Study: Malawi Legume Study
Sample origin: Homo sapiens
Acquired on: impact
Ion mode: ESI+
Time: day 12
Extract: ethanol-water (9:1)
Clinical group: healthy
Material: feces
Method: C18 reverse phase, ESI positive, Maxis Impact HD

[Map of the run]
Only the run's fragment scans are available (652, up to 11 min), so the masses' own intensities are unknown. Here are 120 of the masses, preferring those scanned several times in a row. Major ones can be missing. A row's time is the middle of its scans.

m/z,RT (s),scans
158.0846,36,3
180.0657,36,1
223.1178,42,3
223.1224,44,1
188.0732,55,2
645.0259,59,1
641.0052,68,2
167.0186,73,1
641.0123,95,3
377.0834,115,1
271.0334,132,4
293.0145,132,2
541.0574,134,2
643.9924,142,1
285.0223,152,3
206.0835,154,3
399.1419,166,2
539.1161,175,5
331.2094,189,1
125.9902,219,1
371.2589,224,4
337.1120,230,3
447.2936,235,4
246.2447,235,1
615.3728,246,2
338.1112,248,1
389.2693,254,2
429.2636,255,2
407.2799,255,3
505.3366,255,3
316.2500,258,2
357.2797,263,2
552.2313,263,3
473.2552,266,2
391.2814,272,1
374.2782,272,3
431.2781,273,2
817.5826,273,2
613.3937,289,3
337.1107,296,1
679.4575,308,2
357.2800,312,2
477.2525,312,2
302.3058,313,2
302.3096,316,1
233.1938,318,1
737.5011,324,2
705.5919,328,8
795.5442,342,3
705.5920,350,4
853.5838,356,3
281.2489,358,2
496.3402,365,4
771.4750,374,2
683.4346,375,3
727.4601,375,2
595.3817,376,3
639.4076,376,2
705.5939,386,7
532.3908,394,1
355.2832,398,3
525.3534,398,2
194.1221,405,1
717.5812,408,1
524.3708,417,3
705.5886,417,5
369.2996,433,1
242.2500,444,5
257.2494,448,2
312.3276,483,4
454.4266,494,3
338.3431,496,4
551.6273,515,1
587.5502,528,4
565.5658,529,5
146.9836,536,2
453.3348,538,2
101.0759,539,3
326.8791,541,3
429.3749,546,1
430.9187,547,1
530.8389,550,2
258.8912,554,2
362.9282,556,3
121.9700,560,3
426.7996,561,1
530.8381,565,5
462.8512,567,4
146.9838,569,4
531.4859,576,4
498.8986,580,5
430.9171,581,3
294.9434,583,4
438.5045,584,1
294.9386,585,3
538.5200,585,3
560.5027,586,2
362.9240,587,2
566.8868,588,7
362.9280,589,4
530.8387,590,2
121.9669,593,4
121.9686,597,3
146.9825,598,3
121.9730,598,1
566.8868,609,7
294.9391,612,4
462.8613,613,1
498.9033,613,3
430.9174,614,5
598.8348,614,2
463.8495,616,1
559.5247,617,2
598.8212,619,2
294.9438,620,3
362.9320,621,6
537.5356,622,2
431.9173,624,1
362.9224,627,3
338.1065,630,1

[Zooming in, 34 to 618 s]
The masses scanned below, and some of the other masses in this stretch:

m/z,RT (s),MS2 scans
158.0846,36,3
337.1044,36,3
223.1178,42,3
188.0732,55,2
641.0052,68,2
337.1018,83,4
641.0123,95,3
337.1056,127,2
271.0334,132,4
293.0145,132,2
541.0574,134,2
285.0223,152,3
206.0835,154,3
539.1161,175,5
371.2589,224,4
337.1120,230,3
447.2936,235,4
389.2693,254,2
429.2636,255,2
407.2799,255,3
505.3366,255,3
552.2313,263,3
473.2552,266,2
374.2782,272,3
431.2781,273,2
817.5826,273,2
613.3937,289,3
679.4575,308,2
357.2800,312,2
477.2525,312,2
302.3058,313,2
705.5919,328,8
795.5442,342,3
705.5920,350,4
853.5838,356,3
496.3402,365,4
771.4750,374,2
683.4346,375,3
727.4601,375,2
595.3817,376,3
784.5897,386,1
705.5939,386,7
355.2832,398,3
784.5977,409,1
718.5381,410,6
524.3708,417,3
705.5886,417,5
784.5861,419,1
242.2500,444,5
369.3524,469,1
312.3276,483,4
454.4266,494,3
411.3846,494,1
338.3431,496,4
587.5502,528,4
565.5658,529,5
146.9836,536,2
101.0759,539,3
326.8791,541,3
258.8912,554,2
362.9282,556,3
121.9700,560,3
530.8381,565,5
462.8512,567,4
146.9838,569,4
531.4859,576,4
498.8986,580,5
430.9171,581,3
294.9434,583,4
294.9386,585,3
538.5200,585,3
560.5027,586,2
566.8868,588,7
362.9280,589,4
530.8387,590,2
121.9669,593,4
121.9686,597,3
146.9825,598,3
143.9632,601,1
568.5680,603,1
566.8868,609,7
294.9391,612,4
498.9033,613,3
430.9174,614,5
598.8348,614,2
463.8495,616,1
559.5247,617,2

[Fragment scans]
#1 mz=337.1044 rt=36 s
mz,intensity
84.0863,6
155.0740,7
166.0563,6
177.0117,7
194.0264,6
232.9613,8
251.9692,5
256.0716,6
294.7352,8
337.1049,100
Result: Ion formula probably C18H18NaO5+. Another ion of the same compound would help confirm this.

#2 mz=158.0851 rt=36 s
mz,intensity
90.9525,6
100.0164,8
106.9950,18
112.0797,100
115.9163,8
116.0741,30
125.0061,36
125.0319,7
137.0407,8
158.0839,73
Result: Losses from the precursor: C2H2O to 116.0741, CH2O2 to 112.0797.

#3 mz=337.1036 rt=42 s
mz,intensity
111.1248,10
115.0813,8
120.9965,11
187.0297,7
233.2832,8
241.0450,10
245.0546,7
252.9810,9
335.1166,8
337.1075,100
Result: Ion formula probably C18H18NaO5+. Another ion of the same compound would help confirm this.

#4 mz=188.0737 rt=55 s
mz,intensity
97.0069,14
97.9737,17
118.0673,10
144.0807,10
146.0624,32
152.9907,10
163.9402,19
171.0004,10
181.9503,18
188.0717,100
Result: Losses from the precursor: C2H2O to 146.0624.

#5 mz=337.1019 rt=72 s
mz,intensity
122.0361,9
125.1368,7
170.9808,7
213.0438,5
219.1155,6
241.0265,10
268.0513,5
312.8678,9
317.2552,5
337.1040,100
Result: Ion formula probably C18H18NaO5+. Another ion of the same compound would help confirm this.

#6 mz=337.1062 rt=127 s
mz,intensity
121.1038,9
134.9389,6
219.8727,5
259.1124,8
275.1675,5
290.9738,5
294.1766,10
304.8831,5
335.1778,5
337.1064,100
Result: Ion formula C18H18NaO5+; adduct and structure open. Another ion of the same compound would help confirm this.

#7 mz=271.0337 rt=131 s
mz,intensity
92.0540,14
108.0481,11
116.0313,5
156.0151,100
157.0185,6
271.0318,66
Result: sulfamethizole, Cc1nnc(NS(=O)(=O)c2ccc(N)cc2)s1; C9H10N4O2S2, [M+H]+. No standard was run.

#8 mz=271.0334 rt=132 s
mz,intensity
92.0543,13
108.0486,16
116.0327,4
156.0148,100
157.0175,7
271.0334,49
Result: sulfamethizole, Cc1nnc(NS(=O)(=O)c2ccc(N)cc2)s1; C9H10N4O2S2, [M+H]+. No standard was run.

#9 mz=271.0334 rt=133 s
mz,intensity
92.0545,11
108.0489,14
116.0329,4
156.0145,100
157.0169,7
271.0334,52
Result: sulfamethizole, Cc1nnc(NS(=O)(=O)c2ccc(N)cc2)s1; C9H10N4O2S2, [M+H]+. No standard was run.

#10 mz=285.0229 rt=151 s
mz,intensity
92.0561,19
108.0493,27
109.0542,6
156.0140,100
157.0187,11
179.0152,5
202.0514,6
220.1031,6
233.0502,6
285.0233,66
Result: Ion formula C10H10ClN4O2S+; adduct and structure open. A better scan would help confirm this. Much of the strong signal is not assigned to this ion.

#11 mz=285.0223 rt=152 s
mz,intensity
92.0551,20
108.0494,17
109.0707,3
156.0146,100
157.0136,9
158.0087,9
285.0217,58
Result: Ion formula C10H10ClN4O2S+; adduct and structure open. A better scan would help confirm this. Much of the strong signal is not assigned to this ion.

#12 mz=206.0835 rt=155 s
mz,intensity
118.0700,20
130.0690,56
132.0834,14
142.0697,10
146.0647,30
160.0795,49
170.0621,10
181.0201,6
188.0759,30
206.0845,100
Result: Likely formula C8H15NO3S ([M+H]+, ion C8H16NO3S+). A better scan would help confirm this.
Assigned peaks: 206.0845 precursor | 160.0795 C7H14NOS+ | 146.0647 C6H12NOS+ | 142.0697 C7H12NS+ | 132.0834 C6H14NS+ | 130.0690 C6H12NS+

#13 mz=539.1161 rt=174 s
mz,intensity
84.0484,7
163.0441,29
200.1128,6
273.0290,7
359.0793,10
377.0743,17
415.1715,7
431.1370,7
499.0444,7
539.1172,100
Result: Ion formula C25H24NaO12+; adduct and structure open. A better scan would help confirm this.

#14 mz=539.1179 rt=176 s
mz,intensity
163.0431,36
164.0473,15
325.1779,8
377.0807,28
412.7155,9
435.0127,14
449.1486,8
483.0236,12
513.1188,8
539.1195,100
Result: Ion formula C25H24NaO12+; adduct and structure open. A better scan would help confirm this.

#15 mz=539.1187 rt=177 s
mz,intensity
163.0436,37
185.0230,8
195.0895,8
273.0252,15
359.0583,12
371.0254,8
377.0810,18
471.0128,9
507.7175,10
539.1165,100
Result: Ion formula probably C25H24NaO12+.

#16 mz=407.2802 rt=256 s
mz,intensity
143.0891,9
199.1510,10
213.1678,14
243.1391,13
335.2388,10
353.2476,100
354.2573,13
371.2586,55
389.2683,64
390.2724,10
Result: Ion formula C24H39O5+; adduct and structure open.
Possible structures for C24H38O5 [M+H]+ (probability): 7% 3-alpha-7-beta-12-keto, CC(CCC(=O)O)C1CCC2C3C(O)CC4CC(O)CCC4(C)C3CC(=O)C12C | 4% 7-Ketodeoxycholic acid, CC(CCC(=O)O)C1CCC2C3C(=O)CC4CC(O)CCC4(C)C3CC(O)C12C | 89% other
Assigned peaks: 389.2683 C24H37O4+ | 371.2586 C24H35O3+ | 353.2476 C24H33O2+ | 335.2388 C24H31O+

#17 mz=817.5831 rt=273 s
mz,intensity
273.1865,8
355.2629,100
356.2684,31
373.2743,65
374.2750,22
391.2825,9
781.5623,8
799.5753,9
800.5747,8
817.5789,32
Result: Ion formula C48H81O10+; adduct and structure open. Likely class: Steroids and steroid derivatives.
Assigned peaks: 817.5789 precursor | 799.5753 C48H79O9+ | 781.5623 C48H77O8+ | 391.2825 C24H39O4+ | 373.2743 C24H37O3+ | 355.2629 C24H35O2+ | 273.1865 C18H25O2+

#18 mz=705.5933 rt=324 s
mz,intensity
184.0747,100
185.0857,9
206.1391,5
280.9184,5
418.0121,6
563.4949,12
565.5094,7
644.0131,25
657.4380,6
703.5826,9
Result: sphingomyelin; SM 34:0;O2; C39H81N2O6P; [M+H]+.

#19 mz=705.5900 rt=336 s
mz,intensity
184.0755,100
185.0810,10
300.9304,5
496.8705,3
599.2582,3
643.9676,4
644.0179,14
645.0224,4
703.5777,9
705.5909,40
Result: Likely formula C39H81N2O6P ([M+H]+, ion C39H82N2O6P+).
Assigned peaks: 705.5909 precursor | 184.0755 C12H10NO+

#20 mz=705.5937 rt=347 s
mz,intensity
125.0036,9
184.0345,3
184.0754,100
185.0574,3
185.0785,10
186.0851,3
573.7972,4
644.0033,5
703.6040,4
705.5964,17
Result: Lipid: SM 34:0;O2 (C39H81N2O6P, [M+H]+). Sum composition; the individual chains are not resolved.
Assigned peaks: 705.5964 precursor | 184.0754 C12H10NO+

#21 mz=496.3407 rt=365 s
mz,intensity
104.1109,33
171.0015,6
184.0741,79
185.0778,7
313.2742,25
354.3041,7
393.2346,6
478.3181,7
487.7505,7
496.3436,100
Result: Ion formula C24H51NO7P+; adduct and structure open.
Assigned peaks: 496.3436 precursor | 313.2742 C19H37O3+ | 184.0741 C5H15NO4P+

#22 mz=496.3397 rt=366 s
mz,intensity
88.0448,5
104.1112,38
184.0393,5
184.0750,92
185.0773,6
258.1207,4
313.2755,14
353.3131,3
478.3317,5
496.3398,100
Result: Ion formula C24H51NO7P+; adduct and structure open.
Assigned peaks: 496.3398 precursor | 478.3317 C24H49NO6P+ | 313.2755 C19H37O3+ | 184.0750 C12H10NO+

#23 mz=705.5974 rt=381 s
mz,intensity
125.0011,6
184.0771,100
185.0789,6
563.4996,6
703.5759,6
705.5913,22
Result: Likely formula C39H81N2O6P ([M+H]+, ion C39H82N2O6P+).
Assigned peaks: 705.5913 precursor | 184.0771 C12H10NO+ | 125.0011 C2H6O4P+

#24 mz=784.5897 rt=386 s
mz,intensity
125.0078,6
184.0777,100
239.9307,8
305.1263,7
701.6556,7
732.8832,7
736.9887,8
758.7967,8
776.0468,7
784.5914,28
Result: Ion formula probably C44H83NO8P+. Much of the strong signal is not assigned to this ion.

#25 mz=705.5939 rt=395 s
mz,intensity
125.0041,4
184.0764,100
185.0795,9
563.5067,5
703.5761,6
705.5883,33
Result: Likely formula C39H81N2O6P ([M+H]+, ion C39H82N2O6P+).
Assigned peaks: 705.5883 precursor | 184.0764 C12H10NO+

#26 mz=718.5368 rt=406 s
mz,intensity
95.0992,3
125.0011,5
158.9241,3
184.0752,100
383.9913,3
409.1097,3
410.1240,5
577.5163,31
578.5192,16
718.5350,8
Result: Ion formula C39H77NO8P+; adduct and structure open.
Assigned peaks: 718.5350 precursor | 577.5163 C37H69O4+ | 184.0752 C12H10NO+ | 125.0011 C2H6O4P+

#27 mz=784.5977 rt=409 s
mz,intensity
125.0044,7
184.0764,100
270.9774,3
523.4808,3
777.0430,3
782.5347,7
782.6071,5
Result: Tentatively the lipid SM 38:5;O3 (C43H79N2O7P, [M+NH4]+).
Assigned peaks: 184.0764 C12H10NO+

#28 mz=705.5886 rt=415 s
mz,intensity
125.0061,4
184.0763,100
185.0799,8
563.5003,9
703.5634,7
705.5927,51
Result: Likely formula C39H81N2O6P ([M+H]+, ion C39H82N2O6P+).
Assigned peaks: 705.5927 precursor | 184.0763 C12H10NO+

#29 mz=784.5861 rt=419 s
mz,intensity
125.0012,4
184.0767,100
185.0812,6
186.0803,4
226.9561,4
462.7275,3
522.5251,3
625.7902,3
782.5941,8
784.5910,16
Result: Likely the lipid PC 36:3 (C44H82NO8P, [M+H]+).
Assigned peaks: 784.5910 precursor | 184.0767 C12H10NO+ | 125.0012 C2H6O4P+

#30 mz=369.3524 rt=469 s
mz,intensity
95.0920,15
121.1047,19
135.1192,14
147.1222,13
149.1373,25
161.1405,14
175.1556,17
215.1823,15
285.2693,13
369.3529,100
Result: Ion formula C27H45+; adduct and structure open. A better scan would help confirm this. Much of the strong signal is not assigned to this ion.

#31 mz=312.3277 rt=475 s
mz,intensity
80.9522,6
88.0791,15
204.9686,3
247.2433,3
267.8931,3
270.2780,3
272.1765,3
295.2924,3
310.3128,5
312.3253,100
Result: Ion formula probably C20H42NO+. A better scan would help confirm this.

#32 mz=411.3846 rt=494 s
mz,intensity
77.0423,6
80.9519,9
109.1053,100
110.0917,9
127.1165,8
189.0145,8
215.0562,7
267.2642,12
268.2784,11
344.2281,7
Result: Ion formula C26H51O3+; adduct and structure open. A better scan would help confirm this. Much of the strong signal is not assigned to this ion.

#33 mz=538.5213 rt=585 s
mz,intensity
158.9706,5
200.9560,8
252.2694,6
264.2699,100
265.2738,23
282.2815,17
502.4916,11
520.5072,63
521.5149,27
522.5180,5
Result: [M+H]+ of Cer 18:1;O2/16:0, C34H67NO3 (rule-based lipid annotation). Double-bond positions are not determined.
Assigned peaks: 520.5072 C34H66NO2+ | 282.2815 C18H36NO+ | 264.2699 C18H34N+ | 252.2694 C17H34N+

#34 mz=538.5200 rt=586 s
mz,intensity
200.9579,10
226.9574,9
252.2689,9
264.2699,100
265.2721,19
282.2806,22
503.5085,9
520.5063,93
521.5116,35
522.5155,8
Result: Lipid: Cer 18:1;O2/16:0 (C34H67NO3, [M+H]+). Double-bond positions are not determined.
Assigned peaks: 520.5063 C34H66NO2+ | 282.2806 C18H36NO+ | 264.2699 C18H34N+ | 252.2689 C17H34N+

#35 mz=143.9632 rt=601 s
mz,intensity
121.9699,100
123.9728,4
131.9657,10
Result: Reads as iron adduct ion (FeC2H4N2O2+). A better scan would help confirm this.

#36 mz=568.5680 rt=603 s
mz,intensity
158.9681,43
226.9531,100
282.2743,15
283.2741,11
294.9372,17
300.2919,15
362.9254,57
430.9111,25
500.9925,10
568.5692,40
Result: Ion formula probably C36H74NO3+. A better scan would help confirm this. Much of the strong signal is not assigned to this ion.

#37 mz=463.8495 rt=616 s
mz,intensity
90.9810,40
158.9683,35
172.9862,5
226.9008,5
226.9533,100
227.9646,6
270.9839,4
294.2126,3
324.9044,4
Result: Likely inorganic or metal-containing ion.

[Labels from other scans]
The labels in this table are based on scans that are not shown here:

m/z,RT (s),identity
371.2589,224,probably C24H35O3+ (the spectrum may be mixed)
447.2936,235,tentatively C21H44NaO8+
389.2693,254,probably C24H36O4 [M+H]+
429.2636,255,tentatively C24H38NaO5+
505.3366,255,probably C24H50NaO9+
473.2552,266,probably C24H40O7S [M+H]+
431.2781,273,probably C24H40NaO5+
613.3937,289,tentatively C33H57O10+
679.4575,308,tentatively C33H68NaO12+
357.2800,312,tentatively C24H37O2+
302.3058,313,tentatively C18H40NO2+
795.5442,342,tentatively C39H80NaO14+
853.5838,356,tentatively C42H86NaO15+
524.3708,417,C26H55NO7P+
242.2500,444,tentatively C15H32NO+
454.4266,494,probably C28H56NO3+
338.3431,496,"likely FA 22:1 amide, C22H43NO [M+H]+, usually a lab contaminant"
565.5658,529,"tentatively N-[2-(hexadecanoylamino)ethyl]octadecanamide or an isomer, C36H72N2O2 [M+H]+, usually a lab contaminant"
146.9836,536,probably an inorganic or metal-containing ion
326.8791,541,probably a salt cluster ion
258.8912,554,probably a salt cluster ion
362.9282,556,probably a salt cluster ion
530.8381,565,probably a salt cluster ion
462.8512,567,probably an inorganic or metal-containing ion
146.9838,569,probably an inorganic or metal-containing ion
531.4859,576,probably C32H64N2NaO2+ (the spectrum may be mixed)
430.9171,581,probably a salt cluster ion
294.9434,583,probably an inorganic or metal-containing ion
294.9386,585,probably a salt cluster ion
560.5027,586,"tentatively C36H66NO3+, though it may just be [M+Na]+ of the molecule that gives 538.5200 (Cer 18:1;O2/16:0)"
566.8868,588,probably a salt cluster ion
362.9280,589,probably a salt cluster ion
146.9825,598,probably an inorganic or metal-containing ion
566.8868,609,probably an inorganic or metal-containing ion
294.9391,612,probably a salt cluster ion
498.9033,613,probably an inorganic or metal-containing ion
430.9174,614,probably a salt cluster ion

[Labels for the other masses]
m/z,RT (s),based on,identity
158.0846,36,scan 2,unknown
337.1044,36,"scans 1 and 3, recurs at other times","tentatively C18H18NaO5+ (perhaps background, or a peak's tail)"
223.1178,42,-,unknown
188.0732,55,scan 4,unknown
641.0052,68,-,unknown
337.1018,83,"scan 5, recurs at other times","tentatively C18H18NaO5+ (perhaps background, or a peak's tail)"
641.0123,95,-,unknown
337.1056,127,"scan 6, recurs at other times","probably C18H18NaO5+ (perhaps background, or a peak's tail)"
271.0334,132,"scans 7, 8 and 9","likely sulfamethizole, C9H10N4O2S2 [M+H]+, often an added standard"
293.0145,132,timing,"probably [M+Na]+ of the molecule that gives 271.0334 (likely sulfamethizole), often an added standard"
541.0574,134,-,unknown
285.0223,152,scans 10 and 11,probably C10H10ClN4O2S+ (the spectrum may be mixed)
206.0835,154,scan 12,probably C8H15NO3S [M+H]+
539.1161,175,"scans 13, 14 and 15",probably C25H24NaO12+
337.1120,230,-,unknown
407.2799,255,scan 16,C24H39O5+
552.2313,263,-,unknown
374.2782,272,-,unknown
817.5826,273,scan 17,C48H81O10+
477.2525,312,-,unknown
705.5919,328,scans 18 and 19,"SM 34:0;O2, C39H81N2O6P [M+H]+"
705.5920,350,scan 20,"SM 34:0;O2, C39H81N2O6P [M+H]+"
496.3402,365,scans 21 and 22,C24H51NO7P+
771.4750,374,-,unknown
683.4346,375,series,"probably an ethoxylated polymer, one of a series 44.026 Da apart in neutral mass"
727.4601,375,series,"probably an ethoxylated polymer, one of a series 44.026 Da apart in neutral mass"
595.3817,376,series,"probably an ethoxylated polymer, one of a series 44.026 Da apart in neutral mass"
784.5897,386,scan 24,tentatively C44H83NO8P+ (the spectrum may be mixed)
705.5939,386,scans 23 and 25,probably C39H81N2O6P [M+H]+
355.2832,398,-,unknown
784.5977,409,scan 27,"tentatively SM 38:5;O3, C43H79N2O7P [M+NH4]+"
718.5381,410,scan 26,C39H77NO8P+
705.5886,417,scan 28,probably C39H81N2O6P [M+H]+
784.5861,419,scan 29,"likely PC 36:3, C44H82NO8P [M+H]+"
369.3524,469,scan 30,probably C27H45+ (the spectrum may be mixed)
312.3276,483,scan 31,tentatively C20H42NO+
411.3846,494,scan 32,probably C26H51O3+ (the spectrum may be mixed)
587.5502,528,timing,"probably [M+Na]+ of the molecule that gives 565.5658 (tentatively N-[2-(hexadecanoylamino)ethyl]octadecanamide or an isomer), usually a lab contaminant"
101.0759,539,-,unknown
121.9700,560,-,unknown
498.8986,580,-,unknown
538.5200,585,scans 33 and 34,"Cer 18:1;O2/16:0, C34H67NO3 [M+H]+"
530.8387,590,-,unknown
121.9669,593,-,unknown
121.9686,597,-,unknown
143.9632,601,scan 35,probably an iron adduct ion
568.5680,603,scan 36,tentatively C36H74NO3+ (the spectrum may be mixed)
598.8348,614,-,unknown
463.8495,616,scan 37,probably an inorganic or metal-containing ion
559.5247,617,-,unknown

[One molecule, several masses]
- At 132 s, 2 masses probably come from one molecule, likely sulfamethizole (C9H10N4O2S2), often an added standard: 271.0334 [M+H]+ and 293.0145 [M+Na]+.
- At 529 s, 2 masses probably come from one molecule, tentatively N-[2-(hexadecanoylamino)ethyl]octadecanamide or an isomer (C36H72N2O2), usually a lab contaminant: 565.5658 [M+H]+ and 587.5502 [M+Na]+.